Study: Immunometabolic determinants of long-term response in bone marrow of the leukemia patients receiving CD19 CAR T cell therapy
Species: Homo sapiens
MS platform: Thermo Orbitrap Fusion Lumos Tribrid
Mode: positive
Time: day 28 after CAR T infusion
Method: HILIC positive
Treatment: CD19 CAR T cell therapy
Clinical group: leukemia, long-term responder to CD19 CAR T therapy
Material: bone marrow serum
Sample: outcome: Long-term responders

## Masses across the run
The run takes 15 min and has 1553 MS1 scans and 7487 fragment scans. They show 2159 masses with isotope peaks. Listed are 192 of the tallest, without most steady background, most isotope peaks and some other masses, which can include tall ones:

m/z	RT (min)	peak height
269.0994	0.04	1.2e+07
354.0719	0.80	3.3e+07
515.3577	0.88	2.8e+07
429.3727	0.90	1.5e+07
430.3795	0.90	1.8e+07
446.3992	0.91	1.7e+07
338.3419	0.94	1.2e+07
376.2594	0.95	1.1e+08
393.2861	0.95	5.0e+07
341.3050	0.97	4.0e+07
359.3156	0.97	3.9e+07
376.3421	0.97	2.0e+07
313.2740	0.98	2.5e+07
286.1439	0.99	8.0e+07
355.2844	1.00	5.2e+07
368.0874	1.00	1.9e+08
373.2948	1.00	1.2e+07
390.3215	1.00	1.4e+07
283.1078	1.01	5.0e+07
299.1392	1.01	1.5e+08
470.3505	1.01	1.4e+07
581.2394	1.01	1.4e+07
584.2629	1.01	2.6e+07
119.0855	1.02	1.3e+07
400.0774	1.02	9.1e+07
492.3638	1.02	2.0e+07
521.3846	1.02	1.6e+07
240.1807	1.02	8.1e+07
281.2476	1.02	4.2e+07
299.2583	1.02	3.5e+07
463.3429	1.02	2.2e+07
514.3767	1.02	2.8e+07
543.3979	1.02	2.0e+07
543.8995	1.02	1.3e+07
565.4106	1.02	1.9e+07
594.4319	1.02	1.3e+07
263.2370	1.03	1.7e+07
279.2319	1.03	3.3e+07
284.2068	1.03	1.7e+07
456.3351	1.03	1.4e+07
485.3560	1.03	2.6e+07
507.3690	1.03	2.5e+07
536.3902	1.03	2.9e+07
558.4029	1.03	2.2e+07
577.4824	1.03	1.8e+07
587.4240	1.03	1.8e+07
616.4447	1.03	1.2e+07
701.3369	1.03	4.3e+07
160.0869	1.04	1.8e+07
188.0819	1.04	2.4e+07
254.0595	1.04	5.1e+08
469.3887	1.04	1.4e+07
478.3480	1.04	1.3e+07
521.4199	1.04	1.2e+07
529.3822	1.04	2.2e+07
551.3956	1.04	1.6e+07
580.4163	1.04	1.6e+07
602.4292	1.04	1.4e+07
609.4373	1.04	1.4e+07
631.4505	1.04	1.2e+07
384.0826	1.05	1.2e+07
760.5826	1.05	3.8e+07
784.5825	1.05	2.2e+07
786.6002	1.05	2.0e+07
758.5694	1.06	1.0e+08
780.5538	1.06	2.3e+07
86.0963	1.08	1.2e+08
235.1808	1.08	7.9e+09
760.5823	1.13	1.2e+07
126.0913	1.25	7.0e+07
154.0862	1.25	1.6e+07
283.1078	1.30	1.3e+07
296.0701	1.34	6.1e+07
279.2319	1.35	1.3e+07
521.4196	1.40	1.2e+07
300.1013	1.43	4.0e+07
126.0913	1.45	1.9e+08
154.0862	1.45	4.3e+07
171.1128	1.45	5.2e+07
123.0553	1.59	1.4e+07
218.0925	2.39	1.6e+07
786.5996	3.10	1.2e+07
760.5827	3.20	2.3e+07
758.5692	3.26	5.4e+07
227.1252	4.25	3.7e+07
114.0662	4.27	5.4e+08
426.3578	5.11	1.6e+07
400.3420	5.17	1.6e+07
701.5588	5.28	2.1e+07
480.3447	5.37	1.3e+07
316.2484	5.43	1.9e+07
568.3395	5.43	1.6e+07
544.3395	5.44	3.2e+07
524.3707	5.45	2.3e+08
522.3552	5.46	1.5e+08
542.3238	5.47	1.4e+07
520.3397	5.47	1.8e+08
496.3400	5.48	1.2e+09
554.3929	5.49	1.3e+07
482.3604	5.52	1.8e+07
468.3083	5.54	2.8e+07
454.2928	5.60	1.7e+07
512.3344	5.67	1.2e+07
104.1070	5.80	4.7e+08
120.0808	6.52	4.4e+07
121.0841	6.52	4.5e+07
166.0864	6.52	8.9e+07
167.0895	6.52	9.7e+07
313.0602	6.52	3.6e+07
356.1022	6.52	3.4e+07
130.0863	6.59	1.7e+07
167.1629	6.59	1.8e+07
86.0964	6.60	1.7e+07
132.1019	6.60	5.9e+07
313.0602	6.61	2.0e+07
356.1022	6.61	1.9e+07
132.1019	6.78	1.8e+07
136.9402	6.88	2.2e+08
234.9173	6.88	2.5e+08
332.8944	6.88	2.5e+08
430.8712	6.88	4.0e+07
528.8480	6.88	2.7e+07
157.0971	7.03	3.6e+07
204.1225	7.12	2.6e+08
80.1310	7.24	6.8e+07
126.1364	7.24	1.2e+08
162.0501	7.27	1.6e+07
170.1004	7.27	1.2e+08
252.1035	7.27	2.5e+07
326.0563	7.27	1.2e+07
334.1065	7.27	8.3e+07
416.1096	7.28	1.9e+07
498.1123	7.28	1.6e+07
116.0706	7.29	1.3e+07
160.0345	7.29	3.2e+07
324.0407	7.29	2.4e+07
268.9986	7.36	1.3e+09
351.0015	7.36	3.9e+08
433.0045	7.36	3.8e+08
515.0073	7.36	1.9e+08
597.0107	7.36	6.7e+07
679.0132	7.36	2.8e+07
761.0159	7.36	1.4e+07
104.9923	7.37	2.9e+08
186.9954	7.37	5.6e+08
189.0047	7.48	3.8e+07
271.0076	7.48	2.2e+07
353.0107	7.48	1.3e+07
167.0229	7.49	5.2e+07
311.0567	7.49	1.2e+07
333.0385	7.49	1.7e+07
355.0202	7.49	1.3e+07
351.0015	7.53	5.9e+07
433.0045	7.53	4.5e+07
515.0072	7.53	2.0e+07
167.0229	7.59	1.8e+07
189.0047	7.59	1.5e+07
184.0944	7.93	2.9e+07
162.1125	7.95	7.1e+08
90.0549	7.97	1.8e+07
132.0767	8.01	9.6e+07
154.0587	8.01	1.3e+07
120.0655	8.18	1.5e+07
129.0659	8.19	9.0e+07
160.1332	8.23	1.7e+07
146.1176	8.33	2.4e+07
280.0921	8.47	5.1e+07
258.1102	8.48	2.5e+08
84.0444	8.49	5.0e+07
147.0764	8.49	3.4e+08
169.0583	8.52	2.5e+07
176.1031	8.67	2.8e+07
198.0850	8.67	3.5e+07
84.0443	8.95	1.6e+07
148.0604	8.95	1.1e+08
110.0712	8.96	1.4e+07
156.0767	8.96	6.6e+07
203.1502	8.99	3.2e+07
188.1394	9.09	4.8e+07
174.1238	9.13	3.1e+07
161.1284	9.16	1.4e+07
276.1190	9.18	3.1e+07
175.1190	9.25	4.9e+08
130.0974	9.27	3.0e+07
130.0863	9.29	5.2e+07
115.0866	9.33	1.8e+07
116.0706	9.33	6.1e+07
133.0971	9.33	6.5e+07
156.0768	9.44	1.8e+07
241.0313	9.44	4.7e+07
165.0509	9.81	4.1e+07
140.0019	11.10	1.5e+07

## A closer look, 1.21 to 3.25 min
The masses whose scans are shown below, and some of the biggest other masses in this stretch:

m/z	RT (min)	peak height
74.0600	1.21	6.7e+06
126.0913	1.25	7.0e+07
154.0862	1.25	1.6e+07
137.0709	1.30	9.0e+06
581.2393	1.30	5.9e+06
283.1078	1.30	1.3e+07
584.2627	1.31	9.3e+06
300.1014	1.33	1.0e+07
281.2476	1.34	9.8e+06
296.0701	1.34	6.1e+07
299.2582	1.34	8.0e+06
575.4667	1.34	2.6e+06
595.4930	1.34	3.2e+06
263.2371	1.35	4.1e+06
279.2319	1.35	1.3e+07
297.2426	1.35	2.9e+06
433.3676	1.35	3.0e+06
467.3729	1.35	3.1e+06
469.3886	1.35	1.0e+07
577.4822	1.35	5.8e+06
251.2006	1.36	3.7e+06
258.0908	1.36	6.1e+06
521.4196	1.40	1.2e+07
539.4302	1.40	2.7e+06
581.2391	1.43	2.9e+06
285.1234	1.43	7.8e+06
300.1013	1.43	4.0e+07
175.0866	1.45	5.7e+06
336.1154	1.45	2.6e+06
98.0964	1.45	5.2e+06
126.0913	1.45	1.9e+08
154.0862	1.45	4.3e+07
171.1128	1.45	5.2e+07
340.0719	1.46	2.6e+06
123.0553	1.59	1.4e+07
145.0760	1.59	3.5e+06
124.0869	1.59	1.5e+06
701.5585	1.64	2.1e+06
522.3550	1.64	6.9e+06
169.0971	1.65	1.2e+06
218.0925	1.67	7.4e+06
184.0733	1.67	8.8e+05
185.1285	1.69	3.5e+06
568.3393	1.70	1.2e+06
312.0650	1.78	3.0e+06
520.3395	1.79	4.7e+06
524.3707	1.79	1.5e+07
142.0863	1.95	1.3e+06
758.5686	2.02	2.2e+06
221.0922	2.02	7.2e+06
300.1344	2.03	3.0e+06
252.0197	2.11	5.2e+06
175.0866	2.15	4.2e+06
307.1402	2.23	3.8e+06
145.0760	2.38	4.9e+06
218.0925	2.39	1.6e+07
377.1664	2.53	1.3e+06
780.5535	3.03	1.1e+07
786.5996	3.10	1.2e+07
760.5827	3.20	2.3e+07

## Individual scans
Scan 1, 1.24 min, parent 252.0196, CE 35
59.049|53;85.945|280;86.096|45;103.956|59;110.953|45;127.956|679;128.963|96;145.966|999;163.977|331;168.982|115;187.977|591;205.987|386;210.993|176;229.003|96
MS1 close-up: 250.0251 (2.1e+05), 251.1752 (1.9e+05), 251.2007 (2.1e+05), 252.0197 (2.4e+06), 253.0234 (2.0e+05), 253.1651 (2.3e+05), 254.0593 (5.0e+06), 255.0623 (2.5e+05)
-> Reads as inorganic or metal-containing ion. Estimated probability 0.80.

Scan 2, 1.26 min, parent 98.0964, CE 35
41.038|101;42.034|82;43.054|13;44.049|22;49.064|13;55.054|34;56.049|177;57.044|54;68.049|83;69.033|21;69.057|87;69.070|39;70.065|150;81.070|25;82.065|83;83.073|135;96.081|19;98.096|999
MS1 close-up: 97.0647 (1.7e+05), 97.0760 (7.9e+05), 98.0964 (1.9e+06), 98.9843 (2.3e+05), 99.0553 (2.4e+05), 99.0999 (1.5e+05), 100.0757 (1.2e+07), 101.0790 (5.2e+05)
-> Ion formula C6H12N+; adduct and structure open. Estimated probability 0.99.
Peak formulas, by exact mass: 98.096 C6H12N+ precursor | 82.065 C5H8N+ | 81.070 C6H9+ | 70.065 C4H8N+ | 69.070 C5H9+ | 68.049 C4H6N+ | 56.049 C3H6N+ | 55.054 C4H7+ | 44.049 C2H6N+ | 43.054 C3H7+ | 42.034 C2H4N+ | 41.038 C3H5+

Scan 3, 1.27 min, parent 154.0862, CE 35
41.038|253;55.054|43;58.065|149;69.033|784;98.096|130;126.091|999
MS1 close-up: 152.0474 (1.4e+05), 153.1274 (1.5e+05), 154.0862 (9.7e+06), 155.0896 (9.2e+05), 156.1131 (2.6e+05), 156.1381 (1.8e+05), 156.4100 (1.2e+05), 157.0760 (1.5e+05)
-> Ion formula C8H12NO2+; adduct and structure open. Estimated probability 1.00. Likely class: Carboxylic acids and derivatives.
Peak formulas, by exact mass: 126.091 C7H12NO+ | 98.096 C6H12N+ | 69.033 C4H5O+ | 58.065 C3H8N+ | 55.054 C4H7+ | 41.038 C3H5+

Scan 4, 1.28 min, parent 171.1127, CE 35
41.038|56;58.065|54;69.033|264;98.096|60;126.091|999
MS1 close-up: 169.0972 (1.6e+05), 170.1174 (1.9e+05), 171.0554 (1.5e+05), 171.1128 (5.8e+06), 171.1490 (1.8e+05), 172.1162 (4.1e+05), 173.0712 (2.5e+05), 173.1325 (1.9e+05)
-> [M+H]+ of Levetiracetam (C8H14N2O2); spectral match. O=C(N)C(CC)N1CCCC1=O No standard was run, so an isomer is possible. Compound class: Organic acids and derivatives / Carboxylic acids and derivatives.
Peak formulas, by exact mass: 126.091 C7H12NO+ | 98.096 C6H12N+ | 69.033 C4H5O+ | 58.065 C3H8N+ | 41.038 C3H5+

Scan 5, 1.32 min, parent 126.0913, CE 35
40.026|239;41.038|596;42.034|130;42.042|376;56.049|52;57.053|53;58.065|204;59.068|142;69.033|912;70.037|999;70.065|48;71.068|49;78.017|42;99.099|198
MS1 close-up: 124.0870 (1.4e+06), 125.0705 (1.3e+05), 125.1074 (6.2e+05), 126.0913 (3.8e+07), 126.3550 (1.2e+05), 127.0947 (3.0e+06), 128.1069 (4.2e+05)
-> Ion formula C7H12NO+; adduct and structure open. Possibly formed in the source. Some main peaks are unassigned, so the spectrum may be mixed.

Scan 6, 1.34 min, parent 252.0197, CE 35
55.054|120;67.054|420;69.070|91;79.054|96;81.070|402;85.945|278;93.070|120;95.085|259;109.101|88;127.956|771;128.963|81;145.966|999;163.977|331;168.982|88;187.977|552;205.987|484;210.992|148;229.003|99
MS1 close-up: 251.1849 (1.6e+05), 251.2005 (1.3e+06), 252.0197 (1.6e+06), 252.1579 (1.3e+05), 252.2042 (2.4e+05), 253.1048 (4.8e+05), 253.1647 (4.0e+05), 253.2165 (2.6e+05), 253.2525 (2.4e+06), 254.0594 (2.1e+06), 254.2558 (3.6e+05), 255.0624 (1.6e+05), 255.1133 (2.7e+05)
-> Reads as inorganic or metal-containing ion. This scan alone may not settle the call. Estimated probability 0.78.

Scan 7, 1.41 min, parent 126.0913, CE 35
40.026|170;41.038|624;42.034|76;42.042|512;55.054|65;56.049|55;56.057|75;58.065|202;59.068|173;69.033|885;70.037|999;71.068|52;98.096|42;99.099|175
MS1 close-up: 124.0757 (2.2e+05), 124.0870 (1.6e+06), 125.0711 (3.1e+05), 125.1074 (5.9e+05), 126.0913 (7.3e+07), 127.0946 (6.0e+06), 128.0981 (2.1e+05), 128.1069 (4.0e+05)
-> Ion formula C7H12NO+; adduct and structure open. Possibly formed in the source. Some main peaks are unassigned, so the spectrum may be mixed.

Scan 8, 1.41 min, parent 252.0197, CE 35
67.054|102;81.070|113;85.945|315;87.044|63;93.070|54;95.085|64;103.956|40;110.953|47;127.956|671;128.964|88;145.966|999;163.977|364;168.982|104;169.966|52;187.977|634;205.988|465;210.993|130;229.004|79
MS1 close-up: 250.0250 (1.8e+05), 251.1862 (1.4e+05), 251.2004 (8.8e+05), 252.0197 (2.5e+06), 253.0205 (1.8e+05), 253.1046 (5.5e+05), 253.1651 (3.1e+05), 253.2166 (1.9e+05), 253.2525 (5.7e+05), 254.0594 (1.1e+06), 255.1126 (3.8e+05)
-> Reads as inorganic or metal-containing ion. This scan alone may not settle the call. Estimated probability 0.78.

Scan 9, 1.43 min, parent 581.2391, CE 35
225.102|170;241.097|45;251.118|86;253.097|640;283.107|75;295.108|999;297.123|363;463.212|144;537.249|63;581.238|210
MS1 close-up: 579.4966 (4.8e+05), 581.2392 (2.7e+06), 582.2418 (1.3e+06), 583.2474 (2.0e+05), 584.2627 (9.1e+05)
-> Likely formula C33H32N4O6 ([M+H]+, ion C33H33N4O6+). Estimated probability 0.85. Likely class: Tetrapyrroles and derivatives.
Peak formulas, by exact mass: 581.238 C33H33N4O6+ precursor | 537.249 C32H33N4O4+ | 297.123 C17H17N2O3+ | 295.108 C17H15N2O3+ | 283.107 C16H15N2O3+ | 253.097 C15H13N2O2+ | 251.118 C16H15N2O+ | 241.097 C14H13N2O2+ | 225.102 C14H13N2O+

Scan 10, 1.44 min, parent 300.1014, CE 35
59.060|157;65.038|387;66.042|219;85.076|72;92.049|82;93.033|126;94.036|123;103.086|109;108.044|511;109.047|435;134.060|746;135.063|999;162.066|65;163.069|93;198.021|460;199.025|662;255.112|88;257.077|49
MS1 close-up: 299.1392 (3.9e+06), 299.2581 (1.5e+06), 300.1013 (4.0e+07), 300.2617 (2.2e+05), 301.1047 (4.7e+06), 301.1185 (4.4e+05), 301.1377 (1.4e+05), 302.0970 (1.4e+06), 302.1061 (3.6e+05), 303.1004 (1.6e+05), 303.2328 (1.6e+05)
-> Tentative composition C12H18N3O4S+. Estimated probability 0.67. Likely class: Benzene and substituted derivatives.
Peak formulas, by exact mass: 198.021 C8H8NO3S+ | 162.066 C8H8N3O+ | 134.060 C8H8NO+ | 108.044 C6H6NO+ | 103.086 C4H11N2O+ | 93.033 C6H5O+ | 92.049 C6H6N+ | 85.076 C4H9N2+ | 65.038 C5H5+ | 59.060 C2H7N2+

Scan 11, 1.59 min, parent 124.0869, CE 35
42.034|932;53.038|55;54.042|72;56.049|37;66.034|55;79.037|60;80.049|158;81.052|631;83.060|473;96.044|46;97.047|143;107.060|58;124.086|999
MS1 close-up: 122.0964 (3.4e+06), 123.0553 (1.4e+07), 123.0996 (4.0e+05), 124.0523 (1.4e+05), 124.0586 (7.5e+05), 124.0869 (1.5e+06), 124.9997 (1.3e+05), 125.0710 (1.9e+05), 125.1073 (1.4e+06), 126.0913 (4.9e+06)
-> Ion formula C6H10N3+; adduct and structure open. Estimated probability 1.00.
Peak formulas, by exact mass: 124.086 C6H10N3+ precursor | 107.060 C6H7N2+ | 83.060 C4H7N2+ | 80.049 C5H6N+ | 66.034 C4H4N+ | 56.049 C3H6N+ | 53.038 C4H5+ | 42.034 C2H4N+

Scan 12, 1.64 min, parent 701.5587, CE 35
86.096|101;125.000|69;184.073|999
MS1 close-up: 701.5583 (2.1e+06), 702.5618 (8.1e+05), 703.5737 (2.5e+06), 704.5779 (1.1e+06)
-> [M+H]+ of SM 34:2;O2, C39H77N2O6P. Estimated probability 0.97.
Peak formulas, by exact mass: 184.073 C5H15NO4P+ | 125.000 C2H6O4P+ | 86.096 C5H12N+

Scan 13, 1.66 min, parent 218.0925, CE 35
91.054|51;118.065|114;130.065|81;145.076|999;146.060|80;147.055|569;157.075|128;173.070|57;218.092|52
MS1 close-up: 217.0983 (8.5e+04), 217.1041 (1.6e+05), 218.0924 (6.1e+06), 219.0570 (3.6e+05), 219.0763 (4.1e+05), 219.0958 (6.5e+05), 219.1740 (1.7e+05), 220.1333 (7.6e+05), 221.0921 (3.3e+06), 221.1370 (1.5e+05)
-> Likely formula C11H11N3O2 ([M+H]+, ion C11H12N3O2+). Estimated probability 0.86.
Peak formulas, by exact mass: 218.092 C11H12N3O2+ precursor | 173.070 C10H9N2O+ | 157.075 C10H9N2+ | 147.055 C8H7N2O+ | 146.060 C9H8NO+ | 145.076 C9H9N2+ | 130.065 C9H8N+ | 118.065 C8H8N+ | 91.054 C7H7+

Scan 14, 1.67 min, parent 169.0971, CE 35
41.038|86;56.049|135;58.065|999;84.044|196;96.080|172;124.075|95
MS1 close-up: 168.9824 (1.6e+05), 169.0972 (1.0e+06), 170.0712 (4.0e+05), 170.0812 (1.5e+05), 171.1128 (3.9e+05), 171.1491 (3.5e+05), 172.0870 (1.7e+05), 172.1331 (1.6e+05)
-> Likely formula C8H12N2O2 ([M+H]+, ion C8H13N2O2+). Estimated probability 0.78.
Peak formulas, by exact mass: 124.075 C7H10NO+ | 96.080 C6H10N+ | 84.044 C4H6NO+ | 58.065 C3H8N+ | 56.049 C3H6N+ | 41.038 C3H5+

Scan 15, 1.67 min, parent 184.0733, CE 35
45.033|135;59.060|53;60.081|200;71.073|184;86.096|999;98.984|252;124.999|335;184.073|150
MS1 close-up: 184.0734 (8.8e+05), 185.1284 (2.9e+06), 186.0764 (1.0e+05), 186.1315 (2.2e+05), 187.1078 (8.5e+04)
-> [M+H]+, C5H14NO4P, P(=O)([O-])(O)OCC[N+](C)(C)C, Phosphocholine [level 2] Regioisomers cannot be ruled out by MS2. Belongs to Organic nitrogen compounds > Organonitrogen compounds.
Peak formulas, by exact mass: 184.073 C5H15NO4P+ precursor | 124.999 C2H6O4P+ | 98.984 H4O4P+ | 86.096 C5H12N+ | 60.081 C3H10N+ protonated trimethylamine | 45.033 C2H5O+

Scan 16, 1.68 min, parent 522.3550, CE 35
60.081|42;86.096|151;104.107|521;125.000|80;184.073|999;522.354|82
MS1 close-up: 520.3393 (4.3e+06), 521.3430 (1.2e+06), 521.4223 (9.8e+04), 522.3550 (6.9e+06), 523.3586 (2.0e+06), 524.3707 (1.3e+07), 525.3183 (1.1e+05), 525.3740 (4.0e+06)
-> lysophosphatidylcholine; LPC 18:1; C26H52NO7P; [M+H]+.
Peak formulas, by exact mass: 522.354 C26H53NO7P+ precursor | 184.073 C5H15NO4P+ | 125.000 C2H6O4P+ | 104.107 C5H14NO+ | 86.096 C5H12N+ | 60.081 C3H10N+

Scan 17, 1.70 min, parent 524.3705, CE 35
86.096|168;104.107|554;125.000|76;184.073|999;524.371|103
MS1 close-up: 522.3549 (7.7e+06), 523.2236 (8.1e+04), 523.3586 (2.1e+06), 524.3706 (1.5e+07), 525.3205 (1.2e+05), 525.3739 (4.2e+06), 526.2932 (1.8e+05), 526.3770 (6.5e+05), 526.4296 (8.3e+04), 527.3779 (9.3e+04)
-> Fragments are those of a lysophosphatidylcholine. Mass fits LPC 18:0, C26H54NO7P, as [M+H]+.
Peak formulas, by exact mass: 524.371 C26H55NO7P+ precursor | 184.073 C5H15NO4P+ | 125.000 C2H6O4P+ | 104.107 C5H14NO+ | 86.096 C5H12N+

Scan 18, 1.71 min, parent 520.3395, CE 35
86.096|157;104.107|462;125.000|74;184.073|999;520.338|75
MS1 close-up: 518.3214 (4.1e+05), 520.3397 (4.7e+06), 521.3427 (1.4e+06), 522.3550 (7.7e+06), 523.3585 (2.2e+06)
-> Fragments are those of a lysophosphatidylcholine. Mass fits LPC 18:2, C26H50NO7P, as [M+H]+. The chain is known only by its carbons and double bonds.
Peak formulas, by exact mass: 520.338 C26H51NO7P+ precursor | 184.073 C5H15NO4P+ | 125.000 C2H6O4P+ | 104.107 C5H14NO+ | 86.096 C5H12N+

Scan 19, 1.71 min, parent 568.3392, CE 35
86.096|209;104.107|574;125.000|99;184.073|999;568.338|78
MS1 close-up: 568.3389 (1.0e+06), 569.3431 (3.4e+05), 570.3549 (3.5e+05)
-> lysophosphatidylcholine; LPC 22:6; C30H50NO7P; [M+H]+. The chain is known only by its carbons and double bonds.
Peak formulas, by exact mass: 568.338 C30H51NO7P+ precursor | 184.073 C5H15NO4P+ | 125.000 C2H6O4P+ | 104.107 C5H14NO+ | 86.096 C5H12N+

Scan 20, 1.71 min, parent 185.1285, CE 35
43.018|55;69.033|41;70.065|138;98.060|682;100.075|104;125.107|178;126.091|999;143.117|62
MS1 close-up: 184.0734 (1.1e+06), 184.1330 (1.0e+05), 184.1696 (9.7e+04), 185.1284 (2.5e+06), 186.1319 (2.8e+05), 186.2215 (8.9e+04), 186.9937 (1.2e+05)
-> Ion formula C9H17N2O2+; adduct and structure open. Estimated probability 1.00. Likely class: Pyrrolidines.
Peak formulas, by exact mass: 143.117 C7H15N2O+ | 126.091 C7H12NO+ | 125.107 C7H13N2+ | 100.075 C5H10NO+ | 98.060 C5H8NO+ | 70.065 C4H8N+ | 69.033 C4H5O+ | 43.018 C2H3O+

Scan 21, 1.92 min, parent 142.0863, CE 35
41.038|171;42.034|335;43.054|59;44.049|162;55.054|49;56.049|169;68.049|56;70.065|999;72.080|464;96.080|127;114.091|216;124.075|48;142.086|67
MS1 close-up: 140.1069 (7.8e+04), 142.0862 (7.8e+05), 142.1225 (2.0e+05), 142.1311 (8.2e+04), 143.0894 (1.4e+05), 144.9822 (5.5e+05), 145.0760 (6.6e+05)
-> Ion formula C7H12NO2+; adduct and structure open. Estimated probability 0.99.
Peak formulas, by exact mass: 142.086 C7H12NO2+ precursor | 124.075 C7H10NO+ | 114.091 C6H12NO+ | 96.080 C6H10N+ | 72.080 C4H10N+ | 70.065 C4H8N+ | 68.049 C4H6N+ | 56.049 C3H6N+ | 55.054 C4H7+ | 44.049 C2H6N+ | 43.054 C3H7+ | 42.034 C2H4N+ | 41.038 C3H5+

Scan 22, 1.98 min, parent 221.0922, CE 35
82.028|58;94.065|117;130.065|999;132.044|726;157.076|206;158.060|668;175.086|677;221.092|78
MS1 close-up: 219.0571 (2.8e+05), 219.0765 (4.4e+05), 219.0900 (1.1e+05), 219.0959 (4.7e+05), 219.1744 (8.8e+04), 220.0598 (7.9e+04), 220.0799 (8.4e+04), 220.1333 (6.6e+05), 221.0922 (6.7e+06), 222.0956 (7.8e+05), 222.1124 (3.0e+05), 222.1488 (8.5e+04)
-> Likely formula C11H12N2O3 ([M+H]+, ion C11H13N2O3+). Estimated probability 0.99.
Peak formulas, by exact mass: 221.092 C11H13N2O3+ precursor | 175.086 C10H11N2O+ | 158.060 C10H8NO+ | 157.076 C10H9N2+ | 132.044 C8H6NO+ | 130.065 C9H8N+ | 94.065 C6H8N+ | 82.028 C4H4NO+
Chance of each structure for C11H12N2O3 [M+H]+: Oxindolylalanine, NC(CC1C(=O)Nc2ccccc21)C(=O)O (0.47) | O=C(O)C1CC2c3ccccc3NOC2N1 (0.07) | O=C(O)C1CC2(O)c3ccccc3NC2N1 (0.04) | O=C(O)C1NC2Nc3ccccc3C2C1O (0.04) | something else (0.38)

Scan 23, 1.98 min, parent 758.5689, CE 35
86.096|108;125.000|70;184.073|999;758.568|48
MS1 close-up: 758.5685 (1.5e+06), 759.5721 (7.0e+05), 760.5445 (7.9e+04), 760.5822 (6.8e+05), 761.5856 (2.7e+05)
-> [M+H]+ of PC 34:2, C42H80NO8P. Estimated probability 0.98.
Peak formulas, by exact mass: 758.568 C42H81NO8P+ precursor | 184.073 C5H15NO4P+ | 125.000 C2H6O4P+ | 86.096 C5H12N+

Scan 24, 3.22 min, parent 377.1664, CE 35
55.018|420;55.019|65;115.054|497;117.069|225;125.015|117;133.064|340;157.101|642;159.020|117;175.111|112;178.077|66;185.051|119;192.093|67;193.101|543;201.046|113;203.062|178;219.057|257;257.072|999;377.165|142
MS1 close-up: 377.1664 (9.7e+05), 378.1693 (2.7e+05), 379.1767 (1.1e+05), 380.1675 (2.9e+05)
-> Tentative composition C24H26O2P+.

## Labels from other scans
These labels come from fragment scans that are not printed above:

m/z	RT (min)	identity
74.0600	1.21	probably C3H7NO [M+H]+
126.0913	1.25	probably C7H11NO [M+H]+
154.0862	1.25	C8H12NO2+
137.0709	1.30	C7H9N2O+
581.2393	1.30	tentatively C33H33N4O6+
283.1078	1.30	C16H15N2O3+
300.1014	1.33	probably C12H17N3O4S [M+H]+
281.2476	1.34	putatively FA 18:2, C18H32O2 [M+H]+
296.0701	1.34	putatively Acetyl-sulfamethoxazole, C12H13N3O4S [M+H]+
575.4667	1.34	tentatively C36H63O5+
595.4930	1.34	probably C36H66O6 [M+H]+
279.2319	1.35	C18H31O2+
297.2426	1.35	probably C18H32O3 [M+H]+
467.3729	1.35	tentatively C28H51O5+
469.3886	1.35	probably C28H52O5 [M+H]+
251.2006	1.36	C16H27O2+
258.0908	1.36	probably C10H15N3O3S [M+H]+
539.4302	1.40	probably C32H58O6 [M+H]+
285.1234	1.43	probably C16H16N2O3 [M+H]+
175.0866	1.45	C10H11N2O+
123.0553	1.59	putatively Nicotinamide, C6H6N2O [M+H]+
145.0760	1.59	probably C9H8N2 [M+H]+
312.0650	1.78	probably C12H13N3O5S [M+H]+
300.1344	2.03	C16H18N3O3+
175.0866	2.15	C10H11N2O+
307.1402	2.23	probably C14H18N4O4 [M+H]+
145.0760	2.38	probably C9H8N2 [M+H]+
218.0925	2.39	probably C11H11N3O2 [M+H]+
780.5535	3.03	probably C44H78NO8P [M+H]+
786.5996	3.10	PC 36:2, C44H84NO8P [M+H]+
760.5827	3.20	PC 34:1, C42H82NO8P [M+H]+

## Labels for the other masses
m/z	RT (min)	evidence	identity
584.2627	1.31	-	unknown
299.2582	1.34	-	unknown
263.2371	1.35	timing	probably [M+H-H2O]+ of the molecule that gives 281.2476 (putatively FA 18:2)
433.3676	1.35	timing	probably [M+H-2H2O]+ of the molecule that gives 469.3886 (C28H52O5)
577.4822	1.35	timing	probably [M+H-H2O]+ of the molecule that gives 595.4930 (C36H66O6)
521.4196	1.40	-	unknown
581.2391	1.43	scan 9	probably C33H32N4O6 [M+H]+
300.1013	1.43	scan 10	tentatively C12H18N3O4S+
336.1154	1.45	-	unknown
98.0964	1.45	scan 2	C6H12N+
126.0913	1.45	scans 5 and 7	probably C7H12NO+ (the spectrum may be mixed)
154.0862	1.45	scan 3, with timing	probably [M+H-NH3]+ of the molecule that gives 171.1128 (putatively Levetiracetam)
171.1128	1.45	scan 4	putatively Levetiracetam, C8H14N2O2 [M+H]+
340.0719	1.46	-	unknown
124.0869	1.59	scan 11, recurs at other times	C6H10N3+ (perhaps background, or a peak's tail)
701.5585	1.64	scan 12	SM 34:2;O2, C39H77N2O6P [M+H]+
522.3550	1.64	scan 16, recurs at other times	LPC 18:1, C26H52NO7P [M+H]+ (perhaps background, or a peak's tail)
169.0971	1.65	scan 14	probably C8H12N2O2 [M+H]+
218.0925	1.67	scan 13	probably C11H11N3O2 [M+H]+
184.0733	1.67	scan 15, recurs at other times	putatively Phosphocholine, C5H14NO4P [M+H]+ (perhaps background, or a peak's tail)
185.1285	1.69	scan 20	C9H17N2O2+
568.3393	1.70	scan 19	LPC 22:6, C30H50NO7P [M+H]+
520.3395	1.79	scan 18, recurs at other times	LPC 18:2, C26H50NO7P [M+H]+ (perhaps background, or a peak's tail)
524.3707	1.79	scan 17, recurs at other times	LPC 18:0, C26H54NO7P [M+H]+ (perhaps background, or a peak's tail)
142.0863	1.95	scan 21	C7H12NO2+
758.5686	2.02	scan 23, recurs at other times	PC 34:2, C42H80NO8P [M+H]+ (perhaps background, or a peak's tail)
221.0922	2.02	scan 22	probably C11H12N2O3 [M+H]+
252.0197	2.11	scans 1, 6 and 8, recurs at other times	probably an inorganic or metal-containing ion (perhaps background, or a peak's tail)
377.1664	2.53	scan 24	tentatively C24H26O2P+

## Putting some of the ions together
- At 1.34 min, 2 masses probably come from one molecule, putatively FA 18:2 (C18H32O2): 281.2476 [M+H]+ and 263.2371 [M+H-H2O]+.
- At 1.34 min, 2 masses probably come from one molecule, C36H66O6: 595.4930 [M+H]+ and 577.4822 [M+H-H2O]+.
- At 1.35 min, 2 masses probably come from one molecule, C28H52O5: 469.3886 [M+H]+ and 433.3676 [M+H-2H2O]+.
- At 1.45 min, 2 masses probably come from one molecule, putatively Levetiracetam (C8H14N2O2): 171.1128 [M+H]+ and 154.0862 [M+H-NH3]+.